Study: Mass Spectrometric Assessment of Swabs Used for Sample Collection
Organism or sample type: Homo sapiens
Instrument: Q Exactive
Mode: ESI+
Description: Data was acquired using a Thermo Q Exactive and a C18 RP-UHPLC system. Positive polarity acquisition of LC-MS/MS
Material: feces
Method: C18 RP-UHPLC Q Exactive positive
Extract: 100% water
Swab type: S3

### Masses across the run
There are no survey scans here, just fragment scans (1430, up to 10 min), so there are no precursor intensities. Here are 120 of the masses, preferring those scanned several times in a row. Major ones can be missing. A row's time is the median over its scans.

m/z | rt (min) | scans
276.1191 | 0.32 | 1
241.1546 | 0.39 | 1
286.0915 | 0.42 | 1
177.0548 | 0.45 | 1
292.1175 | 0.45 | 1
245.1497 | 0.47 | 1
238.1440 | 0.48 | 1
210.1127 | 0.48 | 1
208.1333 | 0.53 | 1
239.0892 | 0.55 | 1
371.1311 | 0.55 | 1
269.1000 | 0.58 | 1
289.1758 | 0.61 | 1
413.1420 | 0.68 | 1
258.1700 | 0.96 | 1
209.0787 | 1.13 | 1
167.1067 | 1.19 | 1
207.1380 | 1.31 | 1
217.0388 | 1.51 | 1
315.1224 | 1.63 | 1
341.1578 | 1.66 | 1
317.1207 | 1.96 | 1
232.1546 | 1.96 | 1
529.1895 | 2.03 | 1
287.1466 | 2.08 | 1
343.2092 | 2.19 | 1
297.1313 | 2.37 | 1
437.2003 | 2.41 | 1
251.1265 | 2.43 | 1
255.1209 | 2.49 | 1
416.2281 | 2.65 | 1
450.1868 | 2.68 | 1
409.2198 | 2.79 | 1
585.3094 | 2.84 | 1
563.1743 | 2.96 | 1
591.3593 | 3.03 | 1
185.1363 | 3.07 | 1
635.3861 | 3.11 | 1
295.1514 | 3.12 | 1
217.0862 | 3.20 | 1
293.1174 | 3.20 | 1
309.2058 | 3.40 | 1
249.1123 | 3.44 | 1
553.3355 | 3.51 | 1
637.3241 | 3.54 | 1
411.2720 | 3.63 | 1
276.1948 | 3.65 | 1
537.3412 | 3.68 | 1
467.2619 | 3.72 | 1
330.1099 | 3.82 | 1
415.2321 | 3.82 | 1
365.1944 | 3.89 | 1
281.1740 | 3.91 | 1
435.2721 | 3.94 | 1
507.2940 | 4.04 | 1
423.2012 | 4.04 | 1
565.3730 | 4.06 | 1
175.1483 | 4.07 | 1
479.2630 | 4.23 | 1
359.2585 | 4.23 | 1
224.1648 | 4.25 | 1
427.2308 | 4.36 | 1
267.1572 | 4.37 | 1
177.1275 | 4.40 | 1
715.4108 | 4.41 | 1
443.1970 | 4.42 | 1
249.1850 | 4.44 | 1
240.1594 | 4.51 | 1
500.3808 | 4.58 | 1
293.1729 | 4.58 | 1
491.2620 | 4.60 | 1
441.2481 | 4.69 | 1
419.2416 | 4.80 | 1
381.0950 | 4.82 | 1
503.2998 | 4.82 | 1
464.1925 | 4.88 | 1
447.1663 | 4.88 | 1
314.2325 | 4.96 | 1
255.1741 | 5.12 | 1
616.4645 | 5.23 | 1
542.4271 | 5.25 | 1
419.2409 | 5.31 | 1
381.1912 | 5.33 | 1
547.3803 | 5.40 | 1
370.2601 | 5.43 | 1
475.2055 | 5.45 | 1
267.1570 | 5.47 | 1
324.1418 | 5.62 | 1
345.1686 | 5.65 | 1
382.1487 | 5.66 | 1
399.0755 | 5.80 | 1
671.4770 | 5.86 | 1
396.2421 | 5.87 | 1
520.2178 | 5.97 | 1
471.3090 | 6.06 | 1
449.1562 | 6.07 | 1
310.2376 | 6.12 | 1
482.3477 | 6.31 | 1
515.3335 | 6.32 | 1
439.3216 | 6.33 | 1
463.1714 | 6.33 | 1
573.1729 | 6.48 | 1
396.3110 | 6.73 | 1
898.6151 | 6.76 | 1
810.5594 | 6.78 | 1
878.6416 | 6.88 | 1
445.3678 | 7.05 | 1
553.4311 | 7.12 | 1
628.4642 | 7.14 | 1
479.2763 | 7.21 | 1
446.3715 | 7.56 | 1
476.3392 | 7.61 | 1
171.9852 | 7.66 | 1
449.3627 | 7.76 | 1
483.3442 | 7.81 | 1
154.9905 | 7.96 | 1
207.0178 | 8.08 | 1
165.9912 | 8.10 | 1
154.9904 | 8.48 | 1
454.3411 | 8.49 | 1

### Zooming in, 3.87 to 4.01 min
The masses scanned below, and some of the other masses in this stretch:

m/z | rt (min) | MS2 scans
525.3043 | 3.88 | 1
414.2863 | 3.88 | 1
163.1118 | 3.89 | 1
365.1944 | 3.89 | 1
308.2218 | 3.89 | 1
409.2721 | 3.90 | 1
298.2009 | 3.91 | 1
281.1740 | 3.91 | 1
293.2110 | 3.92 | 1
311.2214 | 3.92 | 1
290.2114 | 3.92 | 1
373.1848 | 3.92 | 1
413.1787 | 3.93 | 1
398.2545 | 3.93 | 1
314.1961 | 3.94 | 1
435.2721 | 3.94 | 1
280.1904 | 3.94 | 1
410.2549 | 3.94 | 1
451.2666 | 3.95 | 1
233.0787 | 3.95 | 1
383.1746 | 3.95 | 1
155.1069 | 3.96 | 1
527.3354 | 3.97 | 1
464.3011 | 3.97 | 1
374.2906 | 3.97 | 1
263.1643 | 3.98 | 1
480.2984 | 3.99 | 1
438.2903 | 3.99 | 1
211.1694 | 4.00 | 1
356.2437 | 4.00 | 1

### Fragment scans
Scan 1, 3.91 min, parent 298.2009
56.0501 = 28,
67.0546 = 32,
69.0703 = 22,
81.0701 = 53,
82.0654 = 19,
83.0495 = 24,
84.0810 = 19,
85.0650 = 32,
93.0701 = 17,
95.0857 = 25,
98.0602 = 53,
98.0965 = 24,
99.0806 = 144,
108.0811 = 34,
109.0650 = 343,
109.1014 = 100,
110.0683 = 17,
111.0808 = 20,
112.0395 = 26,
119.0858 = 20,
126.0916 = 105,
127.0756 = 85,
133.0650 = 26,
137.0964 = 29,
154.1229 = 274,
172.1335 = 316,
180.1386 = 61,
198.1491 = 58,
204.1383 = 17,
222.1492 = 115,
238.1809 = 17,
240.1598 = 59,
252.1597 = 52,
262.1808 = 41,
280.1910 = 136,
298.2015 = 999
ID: The ion is C16H28NO4+. Estimated probability 1.00.
Annotated peaks: 298.2015 precursor; 280.1910 C16H26NO3+; 262.1808 C16H24NO2+; 252.1597 C14H22NO3+; 240.1598 C13H22NO3+; 238.1809 C14H24NO2+; 222.1492 C13H20NO2+; 204.1383 C13H18NO+; 198.1491 C11H20NO2+; 180.1386 C11H18NO+; 172.1335 C9H18NO2+; 154.1229 C9H16NO+; 137.0964 C9H13O+; 133.0650 C9H9O+; 127.0756 C7H11O2+; 126.0916 C7H12NO+; 119.0858 C9H11+; 112.0395 C5H6NO2+; 111.0808 C7H11O+; 109.1014 C8H13+; 109.0650 C7H9O+; 108.0811 C7H10N+; 99.0806 C6H11O+; 98.0965 C6H12N+; 98.0602 C5H8NO+; 95.0857 C7H11+; 93.0701 C7H9+; 85.0650 C5H9O+; 84.0810 C5H10N+; 83.0495 C5H7O+; 82.0654 C5H8N+; 81.0701 C6H9+; 69.0703 C5H9+; 67.0546 C5H7+; 56.0501 C3H6N+

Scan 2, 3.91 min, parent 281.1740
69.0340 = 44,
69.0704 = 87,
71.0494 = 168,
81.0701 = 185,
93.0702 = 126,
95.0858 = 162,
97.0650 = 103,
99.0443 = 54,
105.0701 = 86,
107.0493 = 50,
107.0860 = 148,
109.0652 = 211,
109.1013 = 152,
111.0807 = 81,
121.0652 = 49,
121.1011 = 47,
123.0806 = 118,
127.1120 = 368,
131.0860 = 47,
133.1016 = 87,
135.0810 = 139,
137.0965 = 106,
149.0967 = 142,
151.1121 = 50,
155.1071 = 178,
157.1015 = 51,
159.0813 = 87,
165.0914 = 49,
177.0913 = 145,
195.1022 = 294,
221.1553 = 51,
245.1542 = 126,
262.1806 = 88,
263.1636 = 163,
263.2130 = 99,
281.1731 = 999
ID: Mass differences fit H2O to 263.1636, 2 H2O to 245.1542. Formula candidates: C16H25O4+ 0.87. Assuming C16H25O4+: peaks explained: 263.1636 C16H23O3+, 245.1542 C16H21O2+, 195.1022 C11H15O3+, 177.0913 C11H13O2+, 165.0914 C10H13O2+, 155.1071 C9H15O2+, 151.1121 C10H15O+, 149.0967 C10H13O+, 137.0965 C9H13O+, 135.0810 C9H11O+, 133.1016 C10H13+, 131.0860 C10H11+, 127.1120 C8H15O+, 123.0806 C8H11O+, 121.1011 C9H13+, 121.0652 C8H9O+, 111.0807 C7H11O+, 109.1013 C8H13+, 109.0652 C7H9O+, 107.0860 C8H11+, 107.0493 C7H7O+, 105.0701 C8H9+, 99.0443 C5H7O2+, 97.0650 C6H9O+, 95.0858 C7H11+, 93.0702 C7H9+, 81.0701 C6H9+, 71.0494 C4H7O+, 69.0704 C5H9+, 69.0340 C4H5O+. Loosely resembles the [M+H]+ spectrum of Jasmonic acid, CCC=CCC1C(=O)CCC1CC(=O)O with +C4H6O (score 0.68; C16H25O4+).

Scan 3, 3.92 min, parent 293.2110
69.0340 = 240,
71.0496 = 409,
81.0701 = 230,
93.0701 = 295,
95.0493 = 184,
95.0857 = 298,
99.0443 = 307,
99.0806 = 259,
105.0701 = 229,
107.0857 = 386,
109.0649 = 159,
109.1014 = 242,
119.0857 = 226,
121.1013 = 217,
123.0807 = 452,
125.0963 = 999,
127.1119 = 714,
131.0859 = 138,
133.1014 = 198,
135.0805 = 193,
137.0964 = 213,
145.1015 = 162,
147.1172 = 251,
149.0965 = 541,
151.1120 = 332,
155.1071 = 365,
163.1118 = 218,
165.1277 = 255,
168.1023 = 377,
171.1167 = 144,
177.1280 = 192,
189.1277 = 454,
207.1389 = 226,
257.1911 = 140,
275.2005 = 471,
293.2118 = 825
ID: The ion is C18H29O3+. Estimated probability 1.00. Likely class: Fatty Acyls.
Annotated peaks: 293.2118 precursor; 275.2005 C18H27O2+; 257.1911 C18H25O+; 207.1389 C13H19O2+; 189.1277 C13H17O+; 177.1280 C12H17O+; 165.1277 C11H17O+; 163.1118 C11H15O+; 155.1071 C9H15O2+; 151.1120 C10H15O+; 149.0965 C10H13O+; 147.1172 C11H15+; 145.1015 C11H13+; 137.0964 C9H13O+; 135.0805 C9H11O+; 133.1014 C10H13+; 131.0859 C10H11+; 127.1119 C8H15O+; 125.0963 C8H13O+; 123.0807 C8H11O+; 121.1013 C9H13+; 119.0857 C9H11+; 109.1014 C8H13+; 109.0649 C7H9O+; 107.0857 C8H11+; 105.0701 C8H9+; 99.0806 C6H11O+; 99.0443 C5H7O2+; 95.0857 C7H11+; 95.0493 C6H7O+; 93.0701 C7H9+; 81.0701 C6H9+; 71.0496 C4H7O+; 69.0340 C4H5O+

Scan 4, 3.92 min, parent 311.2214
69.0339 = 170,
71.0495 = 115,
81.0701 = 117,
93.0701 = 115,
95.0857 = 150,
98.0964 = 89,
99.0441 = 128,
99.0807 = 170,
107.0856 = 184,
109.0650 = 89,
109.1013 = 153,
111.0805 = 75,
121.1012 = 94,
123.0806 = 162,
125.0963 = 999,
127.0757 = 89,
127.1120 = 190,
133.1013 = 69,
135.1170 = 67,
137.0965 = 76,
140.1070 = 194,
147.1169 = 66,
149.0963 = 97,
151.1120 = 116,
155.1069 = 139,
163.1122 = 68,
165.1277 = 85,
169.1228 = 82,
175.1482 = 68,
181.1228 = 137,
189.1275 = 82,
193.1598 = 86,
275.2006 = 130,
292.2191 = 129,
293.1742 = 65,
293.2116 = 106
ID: The ion is C18H31O4+. Estimated probability 1.00.
Annotated peaks: 293.2116 C18H29O3+; 275.2006 C18H27O2+; 193.1598 C13H21O+; 181.1228 C11H17O2+; 175.1482 C13H19+; 169.1228 C10H17O2+; 165.1277 C11H17O+; 163.1122 C11H15O+; 155.1069 C9H15O2+; 151.1120 C10H15O+; 149.0963 C10H13O+; 147.1169 C11H15+; 137.0965 C9H13O+; 135.1170 C10H15+; 133.1013 C10H13+; 127.1120 C8H15O+; 127.0757 C7H11O2+; 125.0963 C8H13O+; 123.0806 C8H11O+; 121.1012 C9H13+; 111.0805 C7H11O+; 109.1013 C8H13+; 109.0650 C7H9O+; 107.0856 C8H11+; 99.0807 C6H11O+; 99.0441 C5H7O2+; 95.0857 C7H11+; 93.0701 C7H9+; 81.0701 C6H9+; 71.0495 C4H7O+; 69.0339 C4H5O+

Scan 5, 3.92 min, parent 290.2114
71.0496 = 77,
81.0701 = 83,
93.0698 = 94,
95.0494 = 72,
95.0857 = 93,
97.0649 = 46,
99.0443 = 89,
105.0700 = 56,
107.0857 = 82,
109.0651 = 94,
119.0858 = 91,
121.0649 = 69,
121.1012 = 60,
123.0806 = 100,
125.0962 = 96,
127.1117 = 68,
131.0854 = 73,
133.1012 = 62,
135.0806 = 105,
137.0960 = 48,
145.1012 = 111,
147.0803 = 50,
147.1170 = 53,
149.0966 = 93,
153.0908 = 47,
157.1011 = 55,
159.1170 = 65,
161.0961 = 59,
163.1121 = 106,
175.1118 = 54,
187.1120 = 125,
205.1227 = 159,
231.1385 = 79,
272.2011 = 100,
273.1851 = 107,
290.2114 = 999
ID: The ion is C18H28NO2+. Estimated probability 1.00.
Annotated peaks: 290.2114 precursor; 273.1851 C18H25O2+; 272.2011 C18H26NO+; 231.1385 C15H19O2+; 205.1227 C13H17O2+; 187.1120 C13H15O+; 175.1118 C12H15O+; 163.1121 C11H15O+; 161.0961 C11H13O+; 159.1170 C12H15+; 157.1011 C12H13+; 153.0908 C9H13O2+; 149.0966 C10H13O+; 147.1170 C11H15+; 147.0803 C10H11O+; 145.1012 C11H13+; 137.0960 C9H13O+; 135.0806 C9H11O+; 133.1012 C10H13+; 131.0854 C10H11+; 127.1117 C8H15O+; 125.0962 C8H13O+; 123.0806 C8H11O+; 121.1012 C9H13+; 121.0649 C8H9O+; 119.0858 C9H11+; 109.0651 C7H9O+; 107.0857 C8H11+; 105.0700 C8H9+; 99.0443 C5H7O2+; 97.0649 C6H9O+; 95.0857 C7H11+; 95.0494 C6H7O+; 93.0698 C7H9+; 81.0701 C6H9+; 71.0496 C4H7O+

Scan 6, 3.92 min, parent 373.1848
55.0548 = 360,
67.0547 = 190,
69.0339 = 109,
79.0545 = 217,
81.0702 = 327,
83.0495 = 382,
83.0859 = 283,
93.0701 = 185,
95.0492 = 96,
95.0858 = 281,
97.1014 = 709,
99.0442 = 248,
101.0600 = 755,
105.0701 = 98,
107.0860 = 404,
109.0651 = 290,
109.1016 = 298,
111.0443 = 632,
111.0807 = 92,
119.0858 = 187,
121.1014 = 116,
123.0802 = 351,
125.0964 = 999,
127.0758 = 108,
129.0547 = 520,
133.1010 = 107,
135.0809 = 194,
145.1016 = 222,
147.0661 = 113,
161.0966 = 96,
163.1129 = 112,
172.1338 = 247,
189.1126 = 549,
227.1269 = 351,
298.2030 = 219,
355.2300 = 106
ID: Mass differences fit C6H10O4 to 227.1269. Low-mass fragments fit 172.1338 C9H18NO2+, 145.1016 C11H13+, 135.0809 C9H11O+, 133.1010 C10H13+, 129.0547 C6H9O3+, 127.0758 C7H11O2+, 125.0964 C8H13O+, 121.1014 C9H13+, 119.0858 C9H11+, 111.0807 C7H11O+, 111.0443 C6H7O2+, 109.1016 C8H13+, 109.0651 C7H9O+, 107.0860 C8H11+, 105.0701 C8H9+, 101.0600 C5H9O2+, 99.0442 C5H7O2+, 97.1014 C7H13+, 95.0858 C7H11+, 95.0492 C6H7O+, 93.0701 C7H9+, 83.0859 C6H11+, 83.0495 C5H7O+, 81.0702 C6H9+, 79.0545 C6H7+, 69.0339 C4H5O+, 67.0547 C5H7+, 55.0548 C4H7+.

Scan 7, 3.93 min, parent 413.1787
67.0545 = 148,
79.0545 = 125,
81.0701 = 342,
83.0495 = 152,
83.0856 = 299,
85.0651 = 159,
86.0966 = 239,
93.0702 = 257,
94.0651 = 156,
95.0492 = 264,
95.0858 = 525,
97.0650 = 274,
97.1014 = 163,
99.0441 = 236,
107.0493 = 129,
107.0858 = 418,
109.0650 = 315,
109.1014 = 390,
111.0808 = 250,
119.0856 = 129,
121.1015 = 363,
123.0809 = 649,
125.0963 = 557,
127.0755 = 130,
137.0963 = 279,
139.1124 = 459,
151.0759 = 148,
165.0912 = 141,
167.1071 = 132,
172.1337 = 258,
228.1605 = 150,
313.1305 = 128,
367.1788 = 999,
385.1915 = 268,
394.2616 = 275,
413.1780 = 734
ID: Low-mass fragments fit 172.1337 C9H18NO2+, 151.0759 C9H11O2+, 139.1124 C9H15O+, 137.0963 C9H13O+, 127.0755 C7H11O2+, 125.0963 C8H13O+, 123.0809 C8H11O+, 121.1015 C9H13+, 119.0856 C9H11+, 111.0808 C7H11O+, 109.1014 C8H13+, 109.0650 C7H9O+, 107.0858 C8H11+, 107.0493 C7H7O+, 99.0441 C5H7O2+, 97.1014 C7H13+, 97.0650 C6H9O+, 95.0858 C7H11+, 95.0492 C6H7O+, 94.0651 C6H8N+, 93.0702 C7H9+, 86.0966 C5H12N+, 85.0651 C5H9O+, 83.0856 C6H11+, 83.0495 C5H7O+, 81.0701 C6H9+, 79.0545 C6H7+, 67.0545 C5H7+.

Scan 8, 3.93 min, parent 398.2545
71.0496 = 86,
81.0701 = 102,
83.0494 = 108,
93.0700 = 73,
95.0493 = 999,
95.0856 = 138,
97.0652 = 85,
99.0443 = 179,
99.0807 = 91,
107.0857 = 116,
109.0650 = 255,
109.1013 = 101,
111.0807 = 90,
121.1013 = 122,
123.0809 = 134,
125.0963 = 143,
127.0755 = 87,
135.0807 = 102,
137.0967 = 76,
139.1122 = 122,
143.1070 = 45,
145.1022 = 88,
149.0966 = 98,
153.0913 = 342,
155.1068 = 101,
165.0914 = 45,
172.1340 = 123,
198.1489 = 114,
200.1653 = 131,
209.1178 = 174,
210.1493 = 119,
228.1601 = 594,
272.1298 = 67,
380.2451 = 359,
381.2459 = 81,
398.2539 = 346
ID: Level 4: C21H35NO6 | [M+H]+.
Annotated peaks: 398.2539 precursor; 380.2451 C21H34NO5+; 228.1601 C12H22NO3+; 210.1493 C12H20NO2+; 209.1178 C12H17O3+; 200.1653 C11H22NO2+; 198.1489 C11H20NO2+; 172.1340 C9H18NO2+; 165.0914 C10H13O2+; 155.1068 C9H15O2+; 153.0913 C9H13O2+; 149.0966 C10H13O+; 145.1022 C11H13+; 143.1070 C8H15O2+; 139.1122 C9H15O+; 137.0967 C9H13O+; 135.0807 C9H11O+; 127.0755 C7H11O2+; 125.0963 C8H13O+; 123.0809 C8H11O+; 121.1013 C9H13+; 111.0807 C7H11O+; 109.1013 C8H13+; 109.0650 C7H9O+; 107.0857 C8H11+; 99.0807 C6H11O+; 99.0443 C5H7O2+; 97.0652 C6H9O+; 95.0856 C7H11+; 95.0493 C6H7O+; 93.0700 C7H9+; 83.0494 C5H7O+; 81.0701 C6H9+; 71.0496 C4H7O+

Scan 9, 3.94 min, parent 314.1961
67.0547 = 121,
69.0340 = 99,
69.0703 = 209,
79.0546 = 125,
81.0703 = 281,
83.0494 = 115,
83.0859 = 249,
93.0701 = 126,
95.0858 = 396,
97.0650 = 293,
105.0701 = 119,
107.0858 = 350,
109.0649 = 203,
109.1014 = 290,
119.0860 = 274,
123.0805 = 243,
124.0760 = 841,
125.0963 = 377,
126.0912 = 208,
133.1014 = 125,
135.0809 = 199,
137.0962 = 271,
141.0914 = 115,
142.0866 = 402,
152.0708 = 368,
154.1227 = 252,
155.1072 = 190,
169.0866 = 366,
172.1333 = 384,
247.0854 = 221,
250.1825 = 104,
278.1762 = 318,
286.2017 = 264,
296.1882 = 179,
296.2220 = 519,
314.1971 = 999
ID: The ion is C16H28NO5+. Estimated probability 0.97.
Annotated peaks: 314.1971 precursor; 286.2017 C15H28NO4+; 278.1762 C16H24NO3+; 172.1333 C9H18NO2+; 169.0866 C9H13O3+; 155.1072 C9H15O2+; 154.1227 C9H16NO+; 152.0708 C8H10NO2+; 142.0866 C7H12NO2+; 141.0914 C8H13O2+; 137.0962 C9H13O+; 135.0809 C9H11O+; 133.1014 C10H13+; 126.0912 C7H12NO+; 125.0963 C8H13O+; 124.0760 C7H10NO+; 123.0805 C8H11O+; 119.0860 C9H11+; 109.1014 C8H13+; 109.0649 C7H9O+; 107.0858 C8H11+; 105.0701 C8H9+; 97.0650 C6H9O+; 95.0858 C7H11+; 93.0701 C7H9+; 83.0859 C6H11+; 83.0494 C5H7O+; 81.0703 C6H9+; 79.0546 C6H7+; 69.0703 C5H9+; 69.0340 C4H5O+; 67.0547 C5H7+

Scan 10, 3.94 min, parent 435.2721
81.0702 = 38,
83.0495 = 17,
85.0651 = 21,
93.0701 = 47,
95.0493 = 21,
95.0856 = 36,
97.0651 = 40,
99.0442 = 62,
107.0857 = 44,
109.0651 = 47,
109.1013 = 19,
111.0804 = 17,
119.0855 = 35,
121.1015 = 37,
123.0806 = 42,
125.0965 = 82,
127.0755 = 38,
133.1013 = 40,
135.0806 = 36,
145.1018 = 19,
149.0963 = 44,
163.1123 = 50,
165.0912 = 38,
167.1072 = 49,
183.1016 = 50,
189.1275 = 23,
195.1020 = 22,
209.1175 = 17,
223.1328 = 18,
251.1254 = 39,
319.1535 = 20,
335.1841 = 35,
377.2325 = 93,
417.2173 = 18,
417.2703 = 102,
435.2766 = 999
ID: Low-mass fragments fit 167.1072 C10H15O2+, 163.1123 C11H15O+, 149.0963 C10H13O+, 145.1018 C11H13+, 135.0806 C9H11O+, 133.1013 C10H13+, 127.0755 C7H11O2+, 125.0965 C8H13O+, 123.0806 C8H11O+, 121.1015 C9H13+, 119.0855 C9H11+, 111.0804 C7H11O+, 109.1013 C8H13+, 109.0651 C7H9O+, 107.0857 C8H11+, 99.0442 C5H7O2+, 97.0651 C6H9O+, 95.0856 C7H11+, 95.0493 C6H7O+, 93.0701 C7H9+, 85.0651 C5H9O+, 83.0495 C5H7O+, 81.0702 C6H9+.

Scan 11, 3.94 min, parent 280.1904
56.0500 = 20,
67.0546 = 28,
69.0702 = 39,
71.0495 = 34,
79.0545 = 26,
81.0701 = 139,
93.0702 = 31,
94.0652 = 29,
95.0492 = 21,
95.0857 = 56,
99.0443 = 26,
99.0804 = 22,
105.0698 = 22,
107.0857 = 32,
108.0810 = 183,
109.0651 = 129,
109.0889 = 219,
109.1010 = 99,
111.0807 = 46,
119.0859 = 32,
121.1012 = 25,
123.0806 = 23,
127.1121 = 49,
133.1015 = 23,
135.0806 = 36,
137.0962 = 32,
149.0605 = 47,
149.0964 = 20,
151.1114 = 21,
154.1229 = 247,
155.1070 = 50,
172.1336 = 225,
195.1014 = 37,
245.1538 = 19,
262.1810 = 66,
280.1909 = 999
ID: The ion is C16H26NO3+. Estimated probability 0.99.
Annotated peaks: 280.1909 precursor; 262.1810 C16H24NO2+; 245.1538 C16H21O2+; 195.1014 C11H15O3+; 172.1336 C9H18NO2+; 155.1070 C9H15O2+; 154.1229 C9H16NO+; 151.1114 C10H15O+; 149.0964 C10H13O+; 149.0605 C9H9O2+; 137.0962 C9H13O+; 135.0806 C9H11O+; 133.1015 C10H13+; 127.1121 C8H15O+; 123.0806 C8H11O+; 121.1012 C9H13+; 119.0859 C9H11+; 111.0807 C7H11O+; 109.1010 C8H13+; 109.0651 C7H9O+; 108.0810 C7H10N+; 107.0857 C8H11+; 105.0698 C8H9+; 99.0804 C6H11O+; 99.0443 C5H7O2+; 95.0857 C7H11+; 95.0492 C6H7O+; 94.0652 C6H8N+; 93.0702 C7H9+; 81.0701 C6H9+; 79.0545 C6H7+; 71.0495 C4H7O+; 69.0702 C5H9+; 67.0546 C5H7+; 56.0500 C3H6N+

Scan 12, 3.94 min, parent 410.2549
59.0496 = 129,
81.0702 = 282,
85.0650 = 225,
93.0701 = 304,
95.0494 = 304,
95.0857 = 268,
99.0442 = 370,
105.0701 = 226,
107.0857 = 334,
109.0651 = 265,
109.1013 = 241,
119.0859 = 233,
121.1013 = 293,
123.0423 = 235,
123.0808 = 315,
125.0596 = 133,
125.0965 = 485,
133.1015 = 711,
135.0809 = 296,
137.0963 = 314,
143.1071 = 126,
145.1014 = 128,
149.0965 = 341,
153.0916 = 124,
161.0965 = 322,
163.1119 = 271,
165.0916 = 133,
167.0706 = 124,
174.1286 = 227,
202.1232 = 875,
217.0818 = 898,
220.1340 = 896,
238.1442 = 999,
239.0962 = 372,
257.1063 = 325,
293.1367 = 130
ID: Low-mass fragments fit 174.1286 C12H16N+, 165.0916 C10H13O2+, 163.1119 C11H15O+, 153.0916 C9H13O2+, 149.0965 C10H13O+, 145.1014 C11H13+, 143.1071 C8H15O2+, 137.0963 C9H13O+, 135.0809 C9H11O+, 133.1015 C10H13+, 125.0965 C8H13O+, 123.0808 C8H11O+, 121.1013 C9H13+, 119.0859 C9H11+, 109.1013 C8H13+, 109.0651 C7H9O+, 107.0857 C8H11+, 105.0701 C8H9+, 99.0442 C5H7O2+, 95.0857 C7H11+, 95.0494 C6H7O+, 93.0701 C7H9+, 85.0650 C5H9O+, 81.0702 C6H9+, 59.0496 C3H7O+.

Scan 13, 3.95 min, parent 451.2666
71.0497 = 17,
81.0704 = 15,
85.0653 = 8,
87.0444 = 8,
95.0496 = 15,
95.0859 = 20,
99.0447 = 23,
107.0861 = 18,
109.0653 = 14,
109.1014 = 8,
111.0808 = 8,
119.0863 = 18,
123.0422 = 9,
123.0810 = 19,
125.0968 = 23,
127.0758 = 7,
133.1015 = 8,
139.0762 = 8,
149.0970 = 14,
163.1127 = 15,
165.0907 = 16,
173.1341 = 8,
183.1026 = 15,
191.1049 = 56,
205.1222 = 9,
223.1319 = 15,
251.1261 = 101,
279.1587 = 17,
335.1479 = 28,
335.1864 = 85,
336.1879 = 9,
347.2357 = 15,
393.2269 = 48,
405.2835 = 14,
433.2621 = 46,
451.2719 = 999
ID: Low-mass fragments fit 163.1127 C11H15O+, 149.0970 C10H13O+, 139.0762 C8H11O2+, 133.1015 C10H13+, 127.0758 C7H11O2+, 125.0968 C8H13O+, 123.0810 C8H11O+, 119.0863 C9H11+, 111.0808 C7H11O+, 109.1014 C8H13+, 109.0653 C7H9O+, 107.0861 C8H11+, 99.0447 C5H7O2+, 95.0859 C7H11+, 95.0496 C6H7O+, 87.0444 C4H7O2+, 85.0653 C5H9O+, 81.0704 C6H9+, 71.0497 C4H7O+. Formula candidates: C23H40NaO7+ 0.18.

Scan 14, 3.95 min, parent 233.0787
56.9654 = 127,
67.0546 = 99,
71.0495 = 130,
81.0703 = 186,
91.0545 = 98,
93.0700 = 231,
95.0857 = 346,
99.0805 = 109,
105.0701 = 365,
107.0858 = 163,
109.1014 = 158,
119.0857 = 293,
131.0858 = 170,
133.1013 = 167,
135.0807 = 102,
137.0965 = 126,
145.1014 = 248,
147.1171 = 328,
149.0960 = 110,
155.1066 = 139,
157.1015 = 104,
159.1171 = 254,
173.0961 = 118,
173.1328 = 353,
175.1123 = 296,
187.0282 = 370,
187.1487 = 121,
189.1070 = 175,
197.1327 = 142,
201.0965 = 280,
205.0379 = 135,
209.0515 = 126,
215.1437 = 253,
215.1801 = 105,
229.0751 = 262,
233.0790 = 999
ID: C11H14NaO4+; most likely C11H14O4 as [M+Na]+. No structure assigned.

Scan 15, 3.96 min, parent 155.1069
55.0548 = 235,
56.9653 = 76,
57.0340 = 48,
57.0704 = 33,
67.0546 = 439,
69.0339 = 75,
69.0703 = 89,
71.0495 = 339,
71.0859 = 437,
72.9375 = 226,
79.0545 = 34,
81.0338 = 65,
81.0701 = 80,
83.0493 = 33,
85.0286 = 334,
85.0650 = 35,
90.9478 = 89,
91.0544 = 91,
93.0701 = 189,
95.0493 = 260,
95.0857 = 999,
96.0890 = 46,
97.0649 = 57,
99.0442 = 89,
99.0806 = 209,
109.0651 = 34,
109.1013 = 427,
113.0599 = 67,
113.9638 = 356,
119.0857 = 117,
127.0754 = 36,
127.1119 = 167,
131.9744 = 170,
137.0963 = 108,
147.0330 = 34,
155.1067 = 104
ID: The ion is C9H15O2+. Estimated probability 1.00.
Annotated peaks: 155.1067 precursor; 137.0963 C9H13O+; 127.1119 C8H15O+; 119.0857 C9H11+; 113.0599 C6H9O2+; 109.1013 C8H13+; 99.0806 C6H11O+; 99.0442 C5H7O2+; 97.0649 C6H9O+; 95.0857 C7H11+; 95.0493 C6H7O+; 93.0701 C7H9+; 91.0544 C7H7+; 85.0286 C4H5O2+; 81.0701 C6H9+; 81.0338 C5H5O+; 71.0859 C5H11+; 71.0495 C4H7O+; 69.0703 C5H9+; 69.0339 C4H5O+; 67.0546 C5H7+; 57.0340 C3H5O+; 55.0548 C4H7+

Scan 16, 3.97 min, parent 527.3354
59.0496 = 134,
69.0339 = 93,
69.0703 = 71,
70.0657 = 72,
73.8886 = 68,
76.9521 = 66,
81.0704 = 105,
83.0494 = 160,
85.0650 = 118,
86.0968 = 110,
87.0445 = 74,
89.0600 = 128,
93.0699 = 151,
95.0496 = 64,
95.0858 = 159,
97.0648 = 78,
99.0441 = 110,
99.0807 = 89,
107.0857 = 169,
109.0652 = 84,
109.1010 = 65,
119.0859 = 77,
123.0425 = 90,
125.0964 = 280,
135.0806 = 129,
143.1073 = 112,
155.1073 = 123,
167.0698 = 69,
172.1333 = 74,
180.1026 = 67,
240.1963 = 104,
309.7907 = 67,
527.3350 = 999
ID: Low-mass fragments fit 172.1333 C9H18NO2+, 155.1073 C9H15O2+, 143.1073 C8H15O2+, 135.0806 C9H11O+, 125.0964 C8H13O+, 119.0859 C9H11+, 109.1010 C8H13+, 109.0652 C7H9O+, 107.0857 C8H11+, 99.0807 C6H11O+, 99.0441 C5H7O2+, 97.0648 C6H9O+, 95.0858 C7H11+, 95.0496 C6H7O+, 93.0699 C7H9+, 89.0600 C4H9O2+, 87.0445 C4H7O2+, 86.0968 C5H12N+, 85.0650 C5H9O+, 83.0494 C5H7O+, 81.0704 C6H9+, 70.0657 C4H8N+, 69.0703 C5H9+, 69.0339 C4H5O+, 59.0496 C3H7O+.

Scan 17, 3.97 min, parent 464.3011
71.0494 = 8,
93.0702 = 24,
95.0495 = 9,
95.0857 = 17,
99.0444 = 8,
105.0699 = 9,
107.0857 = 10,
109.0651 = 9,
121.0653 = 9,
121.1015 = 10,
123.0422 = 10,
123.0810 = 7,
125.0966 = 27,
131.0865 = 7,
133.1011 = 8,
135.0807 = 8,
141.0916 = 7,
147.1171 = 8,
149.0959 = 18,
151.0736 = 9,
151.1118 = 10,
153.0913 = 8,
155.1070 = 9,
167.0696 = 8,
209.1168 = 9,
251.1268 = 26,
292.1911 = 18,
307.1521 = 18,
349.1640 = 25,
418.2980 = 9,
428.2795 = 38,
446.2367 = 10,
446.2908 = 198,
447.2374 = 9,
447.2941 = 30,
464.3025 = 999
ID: The ion is C26H42NO6+. Estimated probability 0.93.
Annotated peaks: 464.3025 precursor; 446.2908 C26H40NO5+; 428.2795 C26H38NO4+; 349.1640 C19H25O6+; 292.1911 C17H26NO3+; 209.1168 C12H17O3+; 167.0696 C9H11O3+; 155.1070 C9H15O2+; 151.1118 C10H15O+; 149.0959 C10H13O+; 147.1171 C11H15+; 135.0807 C9H11O+; 125.0966 C8H13O+; 121.1015 C9H13+; 121.0653 C8H9O+; 109.0651 C7H9O+; 107.0857 C8H11+; 105.0699 C8H9+; 99.0444 C5H7O2+; 95.0857 C7H11+; 95.0495 C6H7O+; 93.0702 C7H9+

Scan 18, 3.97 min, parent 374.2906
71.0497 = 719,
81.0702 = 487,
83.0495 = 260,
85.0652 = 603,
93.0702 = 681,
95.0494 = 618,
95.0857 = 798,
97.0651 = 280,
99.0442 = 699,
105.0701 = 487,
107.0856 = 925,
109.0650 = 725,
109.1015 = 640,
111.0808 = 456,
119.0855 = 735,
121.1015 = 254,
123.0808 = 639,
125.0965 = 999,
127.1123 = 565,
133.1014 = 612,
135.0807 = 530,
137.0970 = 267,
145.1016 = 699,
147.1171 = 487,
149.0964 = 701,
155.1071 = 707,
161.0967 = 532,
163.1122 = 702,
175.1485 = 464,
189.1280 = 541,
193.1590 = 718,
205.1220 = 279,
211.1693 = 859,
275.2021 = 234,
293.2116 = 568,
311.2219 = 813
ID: Precursor ion composition C20H40NO5+; no structure assigned.
Annotated peaks: 311.2219 C18H31O4+; 293.2116 C18H29O3+; 275.2021 C18H27O2+; 211.1693 C13H23O2+; 205.1220 C13H17O2+; 193.1590 C13H21O+; 189.1280 C13H17O+; 175.1485 C13H19+; 163.1122 C11H15O+; 161.0967 C11H13O+; 155.1071 C9H15O2+; 149.0964 C10H13O+; 147.1171 C11H15+; 145.1016 C11H13+; 137.0970 C9H13O+; 135.0807 C9H11O+; 133.1014 C10H13+; 127.1123 C8H15O+; 125.0965 C8H13O+; 123.0808 C8H11O+; 121.1015 C9H13+; 119.0855 C9H11+; 111.0808 C7H11O+; 109.1015 C8H13+; 109.0650 C7H9O+; 107.0856 C8H11+; 105.0701 C8H9+; 99.0442 C5H7O2+; 97.0651 C6H9O+; 95.0857 C7H11+; 95.0494 C6H7O+; 93.0702 C7H9+; 85.0652 C5H9O+; 83.0495 C5H7O+; 81.0702 C6H9+; 71.0497 C4H7O+

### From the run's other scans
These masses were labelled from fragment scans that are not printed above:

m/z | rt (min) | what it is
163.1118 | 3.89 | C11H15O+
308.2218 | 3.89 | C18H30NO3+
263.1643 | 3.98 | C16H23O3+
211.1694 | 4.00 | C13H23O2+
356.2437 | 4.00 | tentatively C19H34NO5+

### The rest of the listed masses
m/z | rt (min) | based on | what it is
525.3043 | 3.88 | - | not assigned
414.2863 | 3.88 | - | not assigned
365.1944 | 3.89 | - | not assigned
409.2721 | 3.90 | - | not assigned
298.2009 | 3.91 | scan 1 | C16H28NO4+
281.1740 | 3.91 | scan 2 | not assigned
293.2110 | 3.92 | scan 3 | C18H29O3+
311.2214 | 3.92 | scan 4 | C18H31O4+
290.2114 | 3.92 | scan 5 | C18H28NO2+
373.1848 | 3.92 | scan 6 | not assigned
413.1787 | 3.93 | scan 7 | not assigned
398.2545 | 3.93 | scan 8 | probably C21H35NO6 [M+H]+
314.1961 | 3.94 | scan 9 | C16H28NO5+
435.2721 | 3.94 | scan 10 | not assigned
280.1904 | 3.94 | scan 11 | C16H26NO3+
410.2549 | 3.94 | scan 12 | not assigned
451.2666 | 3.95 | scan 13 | not assigned
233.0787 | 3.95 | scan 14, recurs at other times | probably C11H14O4 [M+Na]+ (perhaps background, or a peak's tail)
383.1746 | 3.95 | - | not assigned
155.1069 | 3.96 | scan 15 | C9H15O2+
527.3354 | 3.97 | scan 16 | not assigned
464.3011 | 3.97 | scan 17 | C26H42NO6+
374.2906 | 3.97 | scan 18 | C20H40NO5+
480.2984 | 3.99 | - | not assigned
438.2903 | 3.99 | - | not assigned